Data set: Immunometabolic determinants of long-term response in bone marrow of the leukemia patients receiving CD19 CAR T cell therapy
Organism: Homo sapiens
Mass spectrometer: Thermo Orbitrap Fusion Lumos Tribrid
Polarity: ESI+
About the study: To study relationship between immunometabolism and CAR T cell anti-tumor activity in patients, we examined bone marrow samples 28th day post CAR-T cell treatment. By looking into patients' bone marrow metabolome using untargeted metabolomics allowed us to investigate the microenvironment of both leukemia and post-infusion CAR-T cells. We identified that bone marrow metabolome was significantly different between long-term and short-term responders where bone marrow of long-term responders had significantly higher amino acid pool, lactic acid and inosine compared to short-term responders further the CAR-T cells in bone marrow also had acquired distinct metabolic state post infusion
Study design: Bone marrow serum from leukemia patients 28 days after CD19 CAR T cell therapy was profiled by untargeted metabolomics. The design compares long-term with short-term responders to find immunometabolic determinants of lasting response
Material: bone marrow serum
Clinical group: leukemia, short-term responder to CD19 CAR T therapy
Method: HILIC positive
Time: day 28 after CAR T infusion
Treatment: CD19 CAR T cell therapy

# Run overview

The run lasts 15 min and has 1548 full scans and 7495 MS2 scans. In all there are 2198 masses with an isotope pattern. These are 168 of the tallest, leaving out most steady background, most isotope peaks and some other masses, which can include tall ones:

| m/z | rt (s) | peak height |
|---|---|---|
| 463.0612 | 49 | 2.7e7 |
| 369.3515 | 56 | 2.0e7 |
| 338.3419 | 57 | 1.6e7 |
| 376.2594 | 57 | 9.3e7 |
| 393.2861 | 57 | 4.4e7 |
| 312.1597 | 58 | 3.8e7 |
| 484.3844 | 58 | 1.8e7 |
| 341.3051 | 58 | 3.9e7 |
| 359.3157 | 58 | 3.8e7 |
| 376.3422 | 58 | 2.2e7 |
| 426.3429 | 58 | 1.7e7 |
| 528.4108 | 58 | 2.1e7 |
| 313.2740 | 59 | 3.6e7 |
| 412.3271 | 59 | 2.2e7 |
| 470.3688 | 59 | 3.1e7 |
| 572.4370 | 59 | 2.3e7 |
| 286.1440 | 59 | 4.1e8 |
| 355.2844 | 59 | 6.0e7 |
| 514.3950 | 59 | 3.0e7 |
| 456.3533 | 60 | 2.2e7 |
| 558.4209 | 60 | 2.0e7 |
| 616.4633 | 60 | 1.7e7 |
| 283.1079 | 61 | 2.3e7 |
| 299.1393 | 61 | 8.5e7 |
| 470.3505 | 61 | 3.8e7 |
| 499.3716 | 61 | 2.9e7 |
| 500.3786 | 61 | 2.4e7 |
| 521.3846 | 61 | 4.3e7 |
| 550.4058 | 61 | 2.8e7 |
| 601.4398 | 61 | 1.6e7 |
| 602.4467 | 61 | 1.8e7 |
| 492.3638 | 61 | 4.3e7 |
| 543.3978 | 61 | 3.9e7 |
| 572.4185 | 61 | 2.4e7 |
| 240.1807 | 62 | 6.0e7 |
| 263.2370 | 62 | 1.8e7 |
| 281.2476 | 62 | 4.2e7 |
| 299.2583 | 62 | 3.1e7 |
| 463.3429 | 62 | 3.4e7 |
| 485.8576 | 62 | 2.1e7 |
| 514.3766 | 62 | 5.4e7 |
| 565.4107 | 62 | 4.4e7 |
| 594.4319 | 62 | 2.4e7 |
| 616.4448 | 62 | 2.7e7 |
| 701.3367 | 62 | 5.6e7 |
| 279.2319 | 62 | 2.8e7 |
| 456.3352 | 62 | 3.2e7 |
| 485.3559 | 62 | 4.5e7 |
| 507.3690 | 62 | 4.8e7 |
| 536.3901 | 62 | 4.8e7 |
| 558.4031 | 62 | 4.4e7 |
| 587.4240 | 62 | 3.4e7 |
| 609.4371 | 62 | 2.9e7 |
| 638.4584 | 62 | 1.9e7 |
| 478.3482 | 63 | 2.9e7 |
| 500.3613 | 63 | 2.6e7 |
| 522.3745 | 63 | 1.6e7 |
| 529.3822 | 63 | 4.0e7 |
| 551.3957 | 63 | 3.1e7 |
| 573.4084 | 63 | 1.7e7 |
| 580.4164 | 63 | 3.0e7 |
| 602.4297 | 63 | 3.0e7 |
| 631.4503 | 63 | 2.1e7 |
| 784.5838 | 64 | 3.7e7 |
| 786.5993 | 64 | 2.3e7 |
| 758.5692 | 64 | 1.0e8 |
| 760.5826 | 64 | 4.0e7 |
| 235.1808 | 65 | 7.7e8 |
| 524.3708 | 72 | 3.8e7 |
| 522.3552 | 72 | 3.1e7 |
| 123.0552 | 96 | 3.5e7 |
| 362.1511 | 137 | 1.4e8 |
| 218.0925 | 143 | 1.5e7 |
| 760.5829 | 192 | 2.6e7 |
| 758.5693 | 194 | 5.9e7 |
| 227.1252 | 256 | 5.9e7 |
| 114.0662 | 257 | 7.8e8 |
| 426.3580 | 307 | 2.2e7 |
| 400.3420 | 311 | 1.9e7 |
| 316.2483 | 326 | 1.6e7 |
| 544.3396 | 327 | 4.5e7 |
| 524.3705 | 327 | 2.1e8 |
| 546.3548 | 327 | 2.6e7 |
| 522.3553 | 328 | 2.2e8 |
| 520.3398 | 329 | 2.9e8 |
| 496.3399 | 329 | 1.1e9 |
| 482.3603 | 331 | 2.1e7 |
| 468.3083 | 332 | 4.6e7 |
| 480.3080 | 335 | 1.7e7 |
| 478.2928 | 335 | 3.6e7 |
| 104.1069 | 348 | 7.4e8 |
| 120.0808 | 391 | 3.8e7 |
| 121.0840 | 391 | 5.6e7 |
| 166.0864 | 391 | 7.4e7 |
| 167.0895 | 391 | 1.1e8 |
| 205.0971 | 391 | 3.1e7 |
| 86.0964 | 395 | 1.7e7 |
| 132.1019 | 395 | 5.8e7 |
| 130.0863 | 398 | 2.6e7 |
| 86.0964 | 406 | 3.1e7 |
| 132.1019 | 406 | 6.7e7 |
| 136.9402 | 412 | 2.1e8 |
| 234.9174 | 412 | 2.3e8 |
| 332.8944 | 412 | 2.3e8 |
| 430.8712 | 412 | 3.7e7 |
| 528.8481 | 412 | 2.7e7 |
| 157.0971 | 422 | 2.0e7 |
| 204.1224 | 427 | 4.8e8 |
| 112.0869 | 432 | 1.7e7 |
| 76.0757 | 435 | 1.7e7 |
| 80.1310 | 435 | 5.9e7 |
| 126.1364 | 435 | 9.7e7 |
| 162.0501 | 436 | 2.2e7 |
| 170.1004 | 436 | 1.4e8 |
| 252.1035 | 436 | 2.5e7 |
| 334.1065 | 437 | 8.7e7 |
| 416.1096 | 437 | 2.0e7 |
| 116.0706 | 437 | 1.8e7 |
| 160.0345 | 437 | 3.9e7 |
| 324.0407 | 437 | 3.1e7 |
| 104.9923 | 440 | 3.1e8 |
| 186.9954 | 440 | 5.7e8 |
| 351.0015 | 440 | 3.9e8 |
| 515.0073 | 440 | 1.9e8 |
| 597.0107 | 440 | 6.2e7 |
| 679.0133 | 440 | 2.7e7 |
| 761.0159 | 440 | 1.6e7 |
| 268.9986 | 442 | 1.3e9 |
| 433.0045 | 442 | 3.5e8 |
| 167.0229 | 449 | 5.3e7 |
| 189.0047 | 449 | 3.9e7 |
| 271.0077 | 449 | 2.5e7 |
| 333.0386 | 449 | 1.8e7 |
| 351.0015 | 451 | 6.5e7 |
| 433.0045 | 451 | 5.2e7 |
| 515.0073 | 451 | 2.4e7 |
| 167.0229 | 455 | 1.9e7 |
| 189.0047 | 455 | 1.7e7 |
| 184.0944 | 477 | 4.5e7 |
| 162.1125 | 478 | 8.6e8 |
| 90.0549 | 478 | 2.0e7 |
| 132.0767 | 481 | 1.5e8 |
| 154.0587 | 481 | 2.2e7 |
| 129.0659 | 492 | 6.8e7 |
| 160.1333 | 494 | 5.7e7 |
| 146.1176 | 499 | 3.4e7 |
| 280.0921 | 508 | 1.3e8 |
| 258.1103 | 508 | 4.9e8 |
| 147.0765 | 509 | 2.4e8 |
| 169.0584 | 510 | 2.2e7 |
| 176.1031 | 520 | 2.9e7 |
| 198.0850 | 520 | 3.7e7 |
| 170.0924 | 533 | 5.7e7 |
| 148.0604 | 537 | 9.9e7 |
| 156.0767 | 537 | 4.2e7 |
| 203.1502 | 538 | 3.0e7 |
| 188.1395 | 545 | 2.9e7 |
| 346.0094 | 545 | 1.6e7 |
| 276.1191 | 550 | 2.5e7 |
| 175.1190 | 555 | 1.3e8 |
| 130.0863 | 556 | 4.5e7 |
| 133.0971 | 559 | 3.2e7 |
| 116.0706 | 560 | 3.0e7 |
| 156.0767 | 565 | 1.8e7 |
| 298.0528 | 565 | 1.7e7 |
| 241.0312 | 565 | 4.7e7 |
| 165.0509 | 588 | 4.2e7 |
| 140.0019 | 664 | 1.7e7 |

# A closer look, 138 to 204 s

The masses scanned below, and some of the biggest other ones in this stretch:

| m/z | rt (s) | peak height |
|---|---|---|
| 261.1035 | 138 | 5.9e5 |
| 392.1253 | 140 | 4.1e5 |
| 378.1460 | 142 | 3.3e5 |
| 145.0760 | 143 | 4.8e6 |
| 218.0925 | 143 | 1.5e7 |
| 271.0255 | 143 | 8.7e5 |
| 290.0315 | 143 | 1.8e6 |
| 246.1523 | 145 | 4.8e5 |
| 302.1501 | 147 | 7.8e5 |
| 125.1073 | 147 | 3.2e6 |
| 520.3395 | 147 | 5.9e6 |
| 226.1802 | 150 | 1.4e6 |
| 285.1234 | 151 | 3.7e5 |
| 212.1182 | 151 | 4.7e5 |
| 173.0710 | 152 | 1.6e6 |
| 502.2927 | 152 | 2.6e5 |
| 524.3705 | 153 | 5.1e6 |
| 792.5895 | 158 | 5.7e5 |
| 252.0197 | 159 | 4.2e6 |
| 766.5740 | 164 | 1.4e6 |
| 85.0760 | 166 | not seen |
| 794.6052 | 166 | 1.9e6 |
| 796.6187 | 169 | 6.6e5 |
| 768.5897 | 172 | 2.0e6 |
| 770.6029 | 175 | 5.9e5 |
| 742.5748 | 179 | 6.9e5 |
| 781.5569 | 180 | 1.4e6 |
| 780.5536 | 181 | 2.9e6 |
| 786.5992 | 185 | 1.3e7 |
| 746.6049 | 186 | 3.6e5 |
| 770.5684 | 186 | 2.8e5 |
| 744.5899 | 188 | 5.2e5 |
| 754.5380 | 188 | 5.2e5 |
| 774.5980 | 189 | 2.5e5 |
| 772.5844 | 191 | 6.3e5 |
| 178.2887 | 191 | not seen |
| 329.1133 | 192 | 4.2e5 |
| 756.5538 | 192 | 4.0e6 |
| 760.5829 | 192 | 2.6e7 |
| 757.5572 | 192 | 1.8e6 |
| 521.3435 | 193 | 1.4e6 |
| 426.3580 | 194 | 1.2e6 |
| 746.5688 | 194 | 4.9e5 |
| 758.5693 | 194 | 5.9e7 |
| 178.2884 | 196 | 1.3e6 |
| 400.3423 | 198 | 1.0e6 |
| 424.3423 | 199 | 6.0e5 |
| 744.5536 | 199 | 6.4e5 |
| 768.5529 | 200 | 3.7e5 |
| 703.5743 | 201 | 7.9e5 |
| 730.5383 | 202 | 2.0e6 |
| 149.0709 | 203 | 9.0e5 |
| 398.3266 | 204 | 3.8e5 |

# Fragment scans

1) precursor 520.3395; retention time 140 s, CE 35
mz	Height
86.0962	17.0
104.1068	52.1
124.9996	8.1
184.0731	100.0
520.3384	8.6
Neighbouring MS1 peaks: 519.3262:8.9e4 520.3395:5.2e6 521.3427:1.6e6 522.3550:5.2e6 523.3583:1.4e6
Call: lysophosphatidylcholine; LPC 18:2; C26H50NO7P; [M+H]+.
Annotated peaks:
- 86.0962 = C5H12N+
- 104.1068 = C5H14NO+
- 124.9996 = C2H6O4P+
- 184.0731 = C5H15NO4P+
- 520.3384 = C26H51NO7P+ (precursor)

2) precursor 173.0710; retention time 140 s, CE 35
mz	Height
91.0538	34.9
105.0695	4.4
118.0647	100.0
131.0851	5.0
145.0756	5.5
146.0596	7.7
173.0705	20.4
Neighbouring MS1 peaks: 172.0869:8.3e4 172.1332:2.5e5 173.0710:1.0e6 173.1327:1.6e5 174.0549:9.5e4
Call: The ion is C10H9N2O+. (p = 1.00).
Annotated peaks:
- 91.0538 = C7H7+ (loss of C3H2N2O)
- 105.0695 = C8H9+ (loss of C2N2O)
- 118.0647 = C8H8N+ (loss of C2HNO)
- 145.0756 = C9H9N2+ (loss of CO)
- 146.0596 = C9H8NO+ (loss of HCN)
- 173.0705 = C10H9N2O+ (precursor)

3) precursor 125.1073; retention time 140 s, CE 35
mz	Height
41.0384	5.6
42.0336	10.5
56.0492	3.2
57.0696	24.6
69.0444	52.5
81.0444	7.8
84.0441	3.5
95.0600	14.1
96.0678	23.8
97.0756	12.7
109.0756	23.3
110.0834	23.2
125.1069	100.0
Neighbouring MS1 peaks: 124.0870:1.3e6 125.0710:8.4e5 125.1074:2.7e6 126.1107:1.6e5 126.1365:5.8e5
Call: The ion is C7H13N2+. (p = 1.00). Class: Azoles.
Annotated peaks:
- 41.0384 = C3H5+ (loss of C4H8N2)
- 42.0336 = C2H4N+ (loss of C5H9N)
- 56.0492 = C3H6N+ (loss of C4H7N)
- 57.0696 = C4H9+ (loss of C3H4N2)
- 69.0444 = C3H5N2+ (loss of C4H8)
- 81.0444 = C4H5N2+ (loss of C3H8)
- 95.0600 = C5H7N2+ (loss of C2H6)
- 97.0756 = C5H9N2+ (loss of C2H4)
- 109.0756 = C6H9N2+ (loss of CH4)
- 125.1069 = C7H13N2+ (precursor)

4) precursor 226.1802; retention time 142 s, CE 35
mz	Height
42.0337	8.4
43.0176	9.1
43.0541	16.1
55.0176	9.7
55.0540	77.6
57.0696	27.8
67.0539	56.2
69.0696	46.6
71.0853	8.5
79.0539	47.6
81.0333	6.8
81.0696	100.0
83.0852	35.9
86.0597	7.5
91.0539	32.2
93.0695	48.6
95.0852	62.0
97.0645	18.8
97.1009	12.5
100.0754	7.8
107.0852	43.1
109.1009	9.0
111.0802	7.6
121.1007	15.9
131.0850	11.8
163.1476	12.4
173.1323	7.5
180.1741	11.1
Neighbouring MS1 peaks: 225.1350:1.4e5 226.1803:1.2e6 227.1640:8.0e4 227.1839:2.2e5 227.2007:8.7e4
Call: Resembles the [M+H-H2O]+ spectrum of FA 13:1;O2 (m/z 227.1642); the precursor differs by +HN -O. That gives C13H24NO2+. Likely change: O replaced by NH (such as acid to amide). The scaffold is a hypothesis.
Annotated peaks:
- 55.0176 = C3H3O+ (loss of C10H21NO)
- 55.0540 = C4H7+ (loss of C9H17NO2)
- 57.0696 = C4H9+ (loss of C9H15NO2)
- 67.0539 = C5H7+ (loss of C8H17NO2)
- 69.0696 = C5H9+ (loss of C8H15NO2)
- 71.0853 = C5H11+ (loss of C8H13NO2)
- 79.0539 = C6H7+ (loss of C7H17NO2)
- 81.0696 = C6H9+ (loss of C7H15NO2)
- 83.0852 = C6H11+ (loss of C7H13NO2)
- 93.0695 = C7H9+ (loss of C6H15NO2)
- 95.0852 = C7H11+ (loss of C6H13NO2)
- 97.0645 = C6H9O+ (loss of C7H15NO)
- 97.1009 = C7H13+ (loss of C6H11NO2)
- 100.0754 = C5H10NO+ (loss of C8H14O)
- 107.0852 = C8H11+ (loss of C5H13NO2)
- 109.1009 = C8H13+ (loss of C5H11NO2)
- 111.0802 = C7H11O+ (loss of C6H13NO)
- 121.1007 = C9H13+ (loss of C4H11NO2)
- 163.1476 = C12H19+ (loss of CH5NO2)
- 180.1741 = C12H22N+ (loss of CH2O2)

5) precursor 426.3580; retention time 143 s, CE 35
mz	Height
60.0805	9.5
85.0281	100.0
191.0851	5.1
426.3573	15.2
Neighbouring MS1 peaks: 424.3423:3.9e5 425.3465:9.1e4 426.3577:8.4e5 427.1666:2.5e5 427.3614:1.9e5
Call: The ion is C25H48NO4+. (p = 1.00). Class: Fatty Acyls.
Annotated peaks:
- 60.0805 = C3H10N+
- 85.0281 = C4H5O2+
- 426.3573 = C25H48NO4+ (precursor)

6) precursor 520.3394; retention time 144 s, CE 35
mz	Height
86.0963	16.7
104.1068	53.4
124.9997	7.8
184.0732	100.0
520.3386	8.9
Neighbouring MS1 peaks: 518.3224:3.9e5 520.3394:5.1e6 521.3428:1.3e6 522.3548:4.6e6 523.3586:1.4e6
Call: LPC 18:2, C26H50NO7P, [M+H]+; lysophosphatidylcholine by its class-specific fragments.
Annotated peaks:
- 86.0963 = C5H12N+
- 104.1068 = C5H14NO+
- 124.9997 = C2H6O4P+
- 184.0732 = C5H15NO4P+
- 520.3386 = C26H51NO7P+ (precursor)

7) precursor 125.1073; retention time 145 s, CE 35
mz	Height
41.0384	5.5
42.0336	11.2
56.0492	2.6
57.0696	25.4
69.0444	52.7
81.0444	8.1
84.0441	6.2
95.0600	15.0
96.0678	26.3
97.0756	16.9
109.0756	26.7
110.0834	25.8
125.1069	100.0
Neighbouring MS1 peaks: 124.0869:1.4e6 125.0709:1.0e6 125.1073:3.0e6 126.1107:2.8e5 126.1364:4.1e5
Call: The ion is C7H13N2+. (p = 1.00).
Annotated peaks:
- 41.0384 = C3H5+ (loss of C4H8N2)
- 42.0336 = C2H4N+ (loss of C5H9N)
- 56.0492 = C3H6N+ (loss of C4H7N)
- 57.0696 = C4H9+ (loss of C3H4N2)
- 69.0444 = C3H5N2+ (loss of C4H8)
- 81.0444 = C4H5N2+ (loss of C3H8)
- 95.0600 = C5H7N2+ (loss of C2H6)
- 97.0756 = C5H9N2+ (loss of C2H4)
- 109.0756 = C6H9N2+ (loss of CH4)
- 125.1069 = C7H13N2+ (precursor)

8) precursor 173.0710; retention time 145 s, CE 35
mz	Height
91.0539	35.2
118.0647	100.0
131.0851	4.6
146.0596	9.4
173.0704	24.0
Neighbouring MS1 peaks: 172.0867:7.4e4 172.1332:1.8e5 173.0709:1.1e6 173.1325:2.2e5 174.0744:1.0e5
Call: C10H9N2O+; most likely C10H8N2O as [M+H]+. No structure assigned. (p = 0.92).
Annotated peaks:
- 91.0539 = C7H7+ (loss of C3H2N2O)
- 118.0647 = C8H8N+ (loss of C2HNO)
- 146.0596 = C9H8NO+ (loss of HCN)
- 173.0704 = C10H9N2O+ (precursor)

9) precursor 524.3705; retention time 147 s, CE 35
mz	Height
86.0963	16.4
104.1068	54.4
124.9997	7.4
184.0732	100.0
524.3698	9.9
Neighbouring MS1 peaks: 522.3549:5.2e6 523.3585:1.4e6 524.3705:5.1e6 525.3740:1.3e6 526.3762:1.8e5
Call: [M+H]+ of LPC 18:0, C26H54NO7P (rule-based lipid annotation). Branching and the place of the chain on the backbone are not determined.
Annotated peaks:
- 86.0963 = C5H12N+
- 104.1068 = C5H14NO+
- 124.9997 = C2H6O4P+
- 184.0732 = C5H15NO4P+
- 524.3698 = C26H55NO7P+ (precursor)

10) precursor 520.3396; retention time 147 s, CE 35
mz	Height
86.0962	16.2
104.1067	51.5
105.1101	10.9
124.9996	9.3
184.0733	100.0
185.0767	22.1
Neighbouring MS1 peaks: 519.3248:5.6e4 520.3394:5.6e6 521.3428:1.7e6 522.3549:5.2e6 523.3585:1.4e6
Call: lysophosphatidylcholine; LPC 18:2; C26H50NO7P; [M+H]+. Double-bond position and branching are not determined.
Annotated peaks:
- 86.0962 = C5H12N+
- 104.1067 = C5H14NO+
- 124.9996 = C2H6O4P+
- 184.0733 = C5H15NO4P+

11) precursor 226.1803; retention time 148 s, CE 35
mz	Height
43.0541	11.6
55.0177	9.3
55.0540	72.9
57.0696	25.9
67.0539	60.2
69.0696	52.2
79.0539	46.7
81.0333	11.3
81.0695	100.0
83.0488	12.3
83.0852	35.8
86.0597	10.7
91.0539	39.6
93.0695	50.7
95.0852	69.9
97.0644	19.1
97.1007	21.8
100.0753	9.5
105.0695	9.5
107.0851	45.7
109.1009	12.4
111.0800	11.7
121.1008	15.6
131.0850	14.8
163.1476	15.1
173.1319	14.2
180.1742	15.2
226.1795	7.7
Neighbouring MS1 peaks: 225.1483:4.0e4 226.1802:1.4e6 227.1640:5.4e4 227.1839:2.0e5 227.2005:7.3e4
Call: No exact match. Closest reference: FA 13:1;O2 ([M+H-H2O]+ 227.1642), shifted by -0.9840 (+HN -O). That gives C13H24NO2+. Reads as O replaced by NH (such as acid to amide). The formula is firmer than the structure.
Annotated peaks:
- 55.0177 = C3H3O+ (loss of C10H21NO)
- 55.0540 = C4H7+ (loss of C9H17NO2)
- 57.0696 = C4H9+ (loss of C9H15NO2)
- 67.0539 = C5H7+ (loss of C8H17NO2)
- 69.0696 = C5H9+ (loss of C8H15NO2)
- 79.0539 = C6H7+ (loss of C7H17NO2)
- 81.0695 = C6H9+ (loss of C7H15NO2)
- 83.0488 = C5H7O+ (loss of C8H17NO)
- 83.0852 = C6H11+ (loss of C7H13NO2)
- 93.0695 = C7H9+ (loss of C6H15NO2)
- 95.0852 = C7H11+ (loss of C6H13NO2)
- 97.0644 = C6H9O+ (loss of C7H15NO)
- 97.1007 = C7H13+ (loss of C6H11NO2)
- 100.0753 = C5H10NO+ (loss of C8H14O)
- 107.0851 = C8H11+ (loss of C5H13NO2)
- 109.1009 = C8H13+ (loss of C5H11NO2)
- 111.0800 = C7H11O+ (loss of C6H13NO)
- 121.1008 = C9H13+ (loss of C4H11NO2)
- 163.1476 = C12H19+ (loss of CH5NO2)
- 180.1742 = C12H22N+ (loss of CH2O2)
- 226.1795 = C13H24NO2+ (precursor)

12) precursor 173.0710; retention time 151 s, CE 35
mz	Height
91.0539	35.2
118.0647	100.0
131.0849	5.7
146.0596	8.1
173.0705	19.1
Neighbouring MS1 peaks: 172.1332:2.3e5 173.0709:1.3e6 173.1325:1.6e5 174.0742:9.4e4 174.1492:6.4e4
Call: The ion is C10H9N2O+. (p = 1.00).
Annotated peaks:
- 91.0539 = C7H7+ (loss of C3H2N2O)
- 118.0647 = C8H8N+ (loss of C2HNO)
- 146.0596 = C9H8NO+ (loss of HCN)
- 173.0705 = C10H9N2O+ (precursor)

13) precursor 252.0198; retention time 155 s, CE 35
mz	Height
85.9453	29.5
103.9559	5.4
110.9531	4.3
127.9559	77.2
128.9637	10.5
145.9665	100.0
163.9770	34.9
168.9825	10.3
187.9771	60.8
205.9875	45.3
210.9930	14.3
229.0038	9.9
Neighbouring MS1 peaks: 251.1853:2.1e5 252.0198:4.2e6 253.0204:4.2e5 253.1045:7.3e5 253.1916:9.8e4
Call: Likely inorganic or metal-containing ion. (p = 0.80)

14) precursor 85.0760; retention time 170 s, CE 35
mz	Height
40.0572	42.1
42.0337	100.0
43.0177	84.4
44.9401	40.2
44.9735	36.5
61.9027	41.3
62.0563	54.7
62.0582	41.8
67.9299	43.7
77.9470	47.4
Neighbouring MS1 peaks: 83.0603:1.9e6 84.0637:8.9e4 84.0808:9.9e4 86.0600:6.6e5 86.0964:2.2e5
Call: C4H9N2+; most likely C4H8N2 as [M+H]+. No structure assigned. Some main peaks are unassigned, so the spectrum may be mixed.

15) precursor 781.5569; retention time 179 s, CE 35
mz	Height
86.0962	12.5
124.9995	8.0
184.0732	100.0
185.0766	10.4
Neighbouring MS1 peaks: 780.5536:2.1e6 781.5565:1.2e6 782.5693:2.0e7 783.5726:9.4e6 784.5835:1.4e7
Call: Lipid PC 36:5 (C44H78NO8P, [M+H]+); chains and positions are not fixed. The selected precursor is its M+1 isotope peak. (p = 0.93)

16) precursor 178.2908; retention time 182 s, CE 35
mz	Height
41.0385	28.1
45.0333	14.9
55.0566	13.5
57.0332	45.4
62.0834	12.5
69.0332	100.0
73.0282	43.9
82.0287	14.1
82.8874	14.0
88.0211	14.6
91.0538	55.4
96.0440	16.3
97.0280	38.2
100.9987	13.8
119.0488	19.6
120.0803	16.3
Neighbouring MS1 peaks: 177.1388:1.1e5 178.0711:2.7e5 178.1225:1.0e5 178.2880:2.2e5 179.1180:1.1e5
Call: Unknown. The spectrum may be mixed.

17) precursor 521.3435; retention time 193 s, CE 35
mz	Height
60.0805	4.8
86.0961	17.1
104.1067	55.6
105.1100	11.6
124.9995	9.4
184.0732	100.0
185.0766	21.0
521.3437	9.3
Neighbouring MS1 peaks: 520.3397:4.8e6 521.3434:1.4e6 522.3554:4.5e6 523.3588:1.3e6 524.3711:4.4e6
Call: Probably LPC 18:2, C26H50NO7P, as [M+H]+. The selected precursor is its M+1 isotope peak. (p = 0.82)

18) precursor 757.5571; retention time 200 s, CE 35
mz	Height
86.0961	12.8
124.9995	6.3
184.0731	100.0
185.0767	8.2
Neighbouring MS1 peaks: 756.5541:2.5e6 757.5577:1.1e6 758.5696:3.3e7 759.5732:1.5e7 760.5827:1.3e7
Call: [M+H]+ of C42H78NO8P; a weak lead is PE-NMe(16:0/20:3(8Z,11Z,14Z)), CCCCCC=CCC=CCC=CCCCCCCC(=O)OC(COC(=O)CCCCCCCCCCCCCCC)COP(=O)(O)OCCNC or something close to it. The selected precursor is its M+1 isotope peak. (p = 0.52)

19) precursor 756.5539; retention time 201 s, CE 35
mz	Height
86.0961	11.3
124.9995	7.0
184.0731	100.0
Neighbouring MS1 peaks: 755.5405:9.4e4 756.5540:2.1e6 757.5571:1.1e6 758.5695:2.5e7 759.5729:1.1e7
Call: C42H79NO8P+; most likely C42H78NO8P as [M+H]+. No structure assigned. (p = 0.93). Class: Glycerophospholipids.
Annotated peaks:
- 86.0961 = C5H12N+
- 124.9995 = C2H6O4P+
- 184.0731 = C5H15NO4P+

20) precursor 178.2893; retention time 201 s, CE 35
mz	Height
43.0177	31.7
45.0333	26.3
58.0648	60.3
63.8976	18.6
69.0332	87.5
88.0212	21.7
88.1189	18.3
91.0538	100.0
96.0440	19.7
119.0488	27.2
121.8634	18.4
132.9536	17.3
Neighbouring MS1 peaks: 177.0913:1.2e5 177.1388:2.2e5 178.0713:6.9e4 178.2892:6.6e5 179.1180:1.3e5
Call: No confident match or formula.

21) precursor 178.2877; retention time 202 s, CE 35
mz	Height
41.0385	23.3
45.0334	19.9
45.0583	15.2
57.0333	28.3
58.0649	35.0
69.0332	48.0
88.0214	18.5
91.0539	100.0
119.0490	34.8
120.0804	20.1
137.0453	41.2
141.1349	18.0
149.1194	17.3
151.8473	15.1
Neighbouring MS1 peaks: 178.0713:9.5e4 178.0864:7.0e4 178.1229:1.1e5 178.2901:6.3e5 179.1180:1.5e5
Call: Unassigned.

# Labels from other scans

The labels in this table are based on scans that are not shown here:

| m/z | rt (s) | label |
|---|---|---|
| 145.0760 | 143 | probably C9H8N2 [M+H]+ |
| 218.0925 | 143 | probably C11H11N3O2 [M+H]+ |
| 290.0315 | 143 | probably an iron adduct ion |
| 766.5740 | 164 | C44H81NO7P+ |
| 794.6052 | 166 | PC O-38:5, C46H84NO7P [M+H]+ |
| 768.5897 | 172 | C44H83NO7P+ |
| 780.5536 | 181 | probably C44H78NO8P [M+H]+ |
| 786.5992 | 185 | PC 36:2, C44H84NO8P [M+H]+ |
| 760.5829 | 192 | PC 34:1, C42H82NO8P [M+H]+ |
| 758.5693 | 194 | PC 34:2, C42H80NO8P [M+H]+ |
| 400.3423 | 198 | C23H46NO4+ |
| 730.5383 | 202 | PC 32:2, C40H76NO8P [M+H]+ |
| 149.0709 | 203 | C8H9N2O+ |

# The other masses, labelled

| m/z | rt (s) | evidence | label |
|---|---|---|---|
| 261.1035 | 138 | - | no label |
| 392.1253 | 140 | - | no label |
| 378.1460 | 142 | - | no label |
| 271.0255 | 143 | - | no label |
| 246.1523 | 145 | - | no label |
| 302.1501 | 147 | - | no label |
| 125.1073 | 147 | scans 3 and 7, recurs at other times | C7H13N2+ (perhaps background, or a peak's tail) |
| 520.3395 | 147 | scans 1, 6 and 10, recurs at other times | LPC 18:2, C26H50NO7P [M+H]+ (perhaps background, or a peak's tail) |
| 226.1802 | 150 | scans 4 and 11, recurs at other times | C13H24NO2+ (perhaps background, or a peak's tail) |
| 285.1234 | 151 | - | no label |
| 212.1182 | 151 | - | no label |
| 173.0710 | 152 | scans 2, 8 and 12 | probably C10H8N2O [M+H]+ |
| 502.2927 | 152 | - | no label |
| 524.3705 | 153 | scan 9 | LPC 18:0, C26H54NO7P [M+H]+ |
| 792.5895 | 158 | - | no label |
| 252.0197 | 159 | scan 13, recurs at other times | probably an inorganic or metal-containing ion (perhaps background, or a peak's tail) |
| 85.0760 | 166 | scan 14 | probably C4H8N2 [M+H]+ (the spectrum may be mixed) (not in the survey scan, so doubtful) |
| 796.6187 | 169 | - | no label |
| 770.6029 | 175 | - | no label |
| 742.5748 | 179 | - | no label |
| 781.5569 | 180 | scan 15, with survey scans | probably an isotope peak of 780.5536 |
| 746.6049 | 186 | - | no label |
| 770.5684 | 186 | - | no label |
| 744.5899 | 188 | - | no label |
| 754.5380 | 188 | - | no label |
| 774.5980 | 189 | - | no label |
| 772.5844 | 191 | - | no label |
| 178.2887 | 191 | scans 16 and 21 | no label |
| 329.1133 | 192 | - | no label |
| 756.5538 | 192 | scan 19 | probably C42H78NO8P [M+H]+ |
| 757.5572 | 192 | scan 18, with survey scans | probably an isotope peak of 756.5538 |
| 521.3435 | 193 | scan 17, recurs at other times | perhaps an isotope peak of C26H51NO7P+ (perhaps background, or a peak's tail) |
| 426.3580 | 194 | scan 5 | C25H48NO4+ |
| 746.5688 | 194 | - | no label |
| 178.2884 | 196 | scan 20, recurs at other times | no label (perhaps background, or a peak's tail) |
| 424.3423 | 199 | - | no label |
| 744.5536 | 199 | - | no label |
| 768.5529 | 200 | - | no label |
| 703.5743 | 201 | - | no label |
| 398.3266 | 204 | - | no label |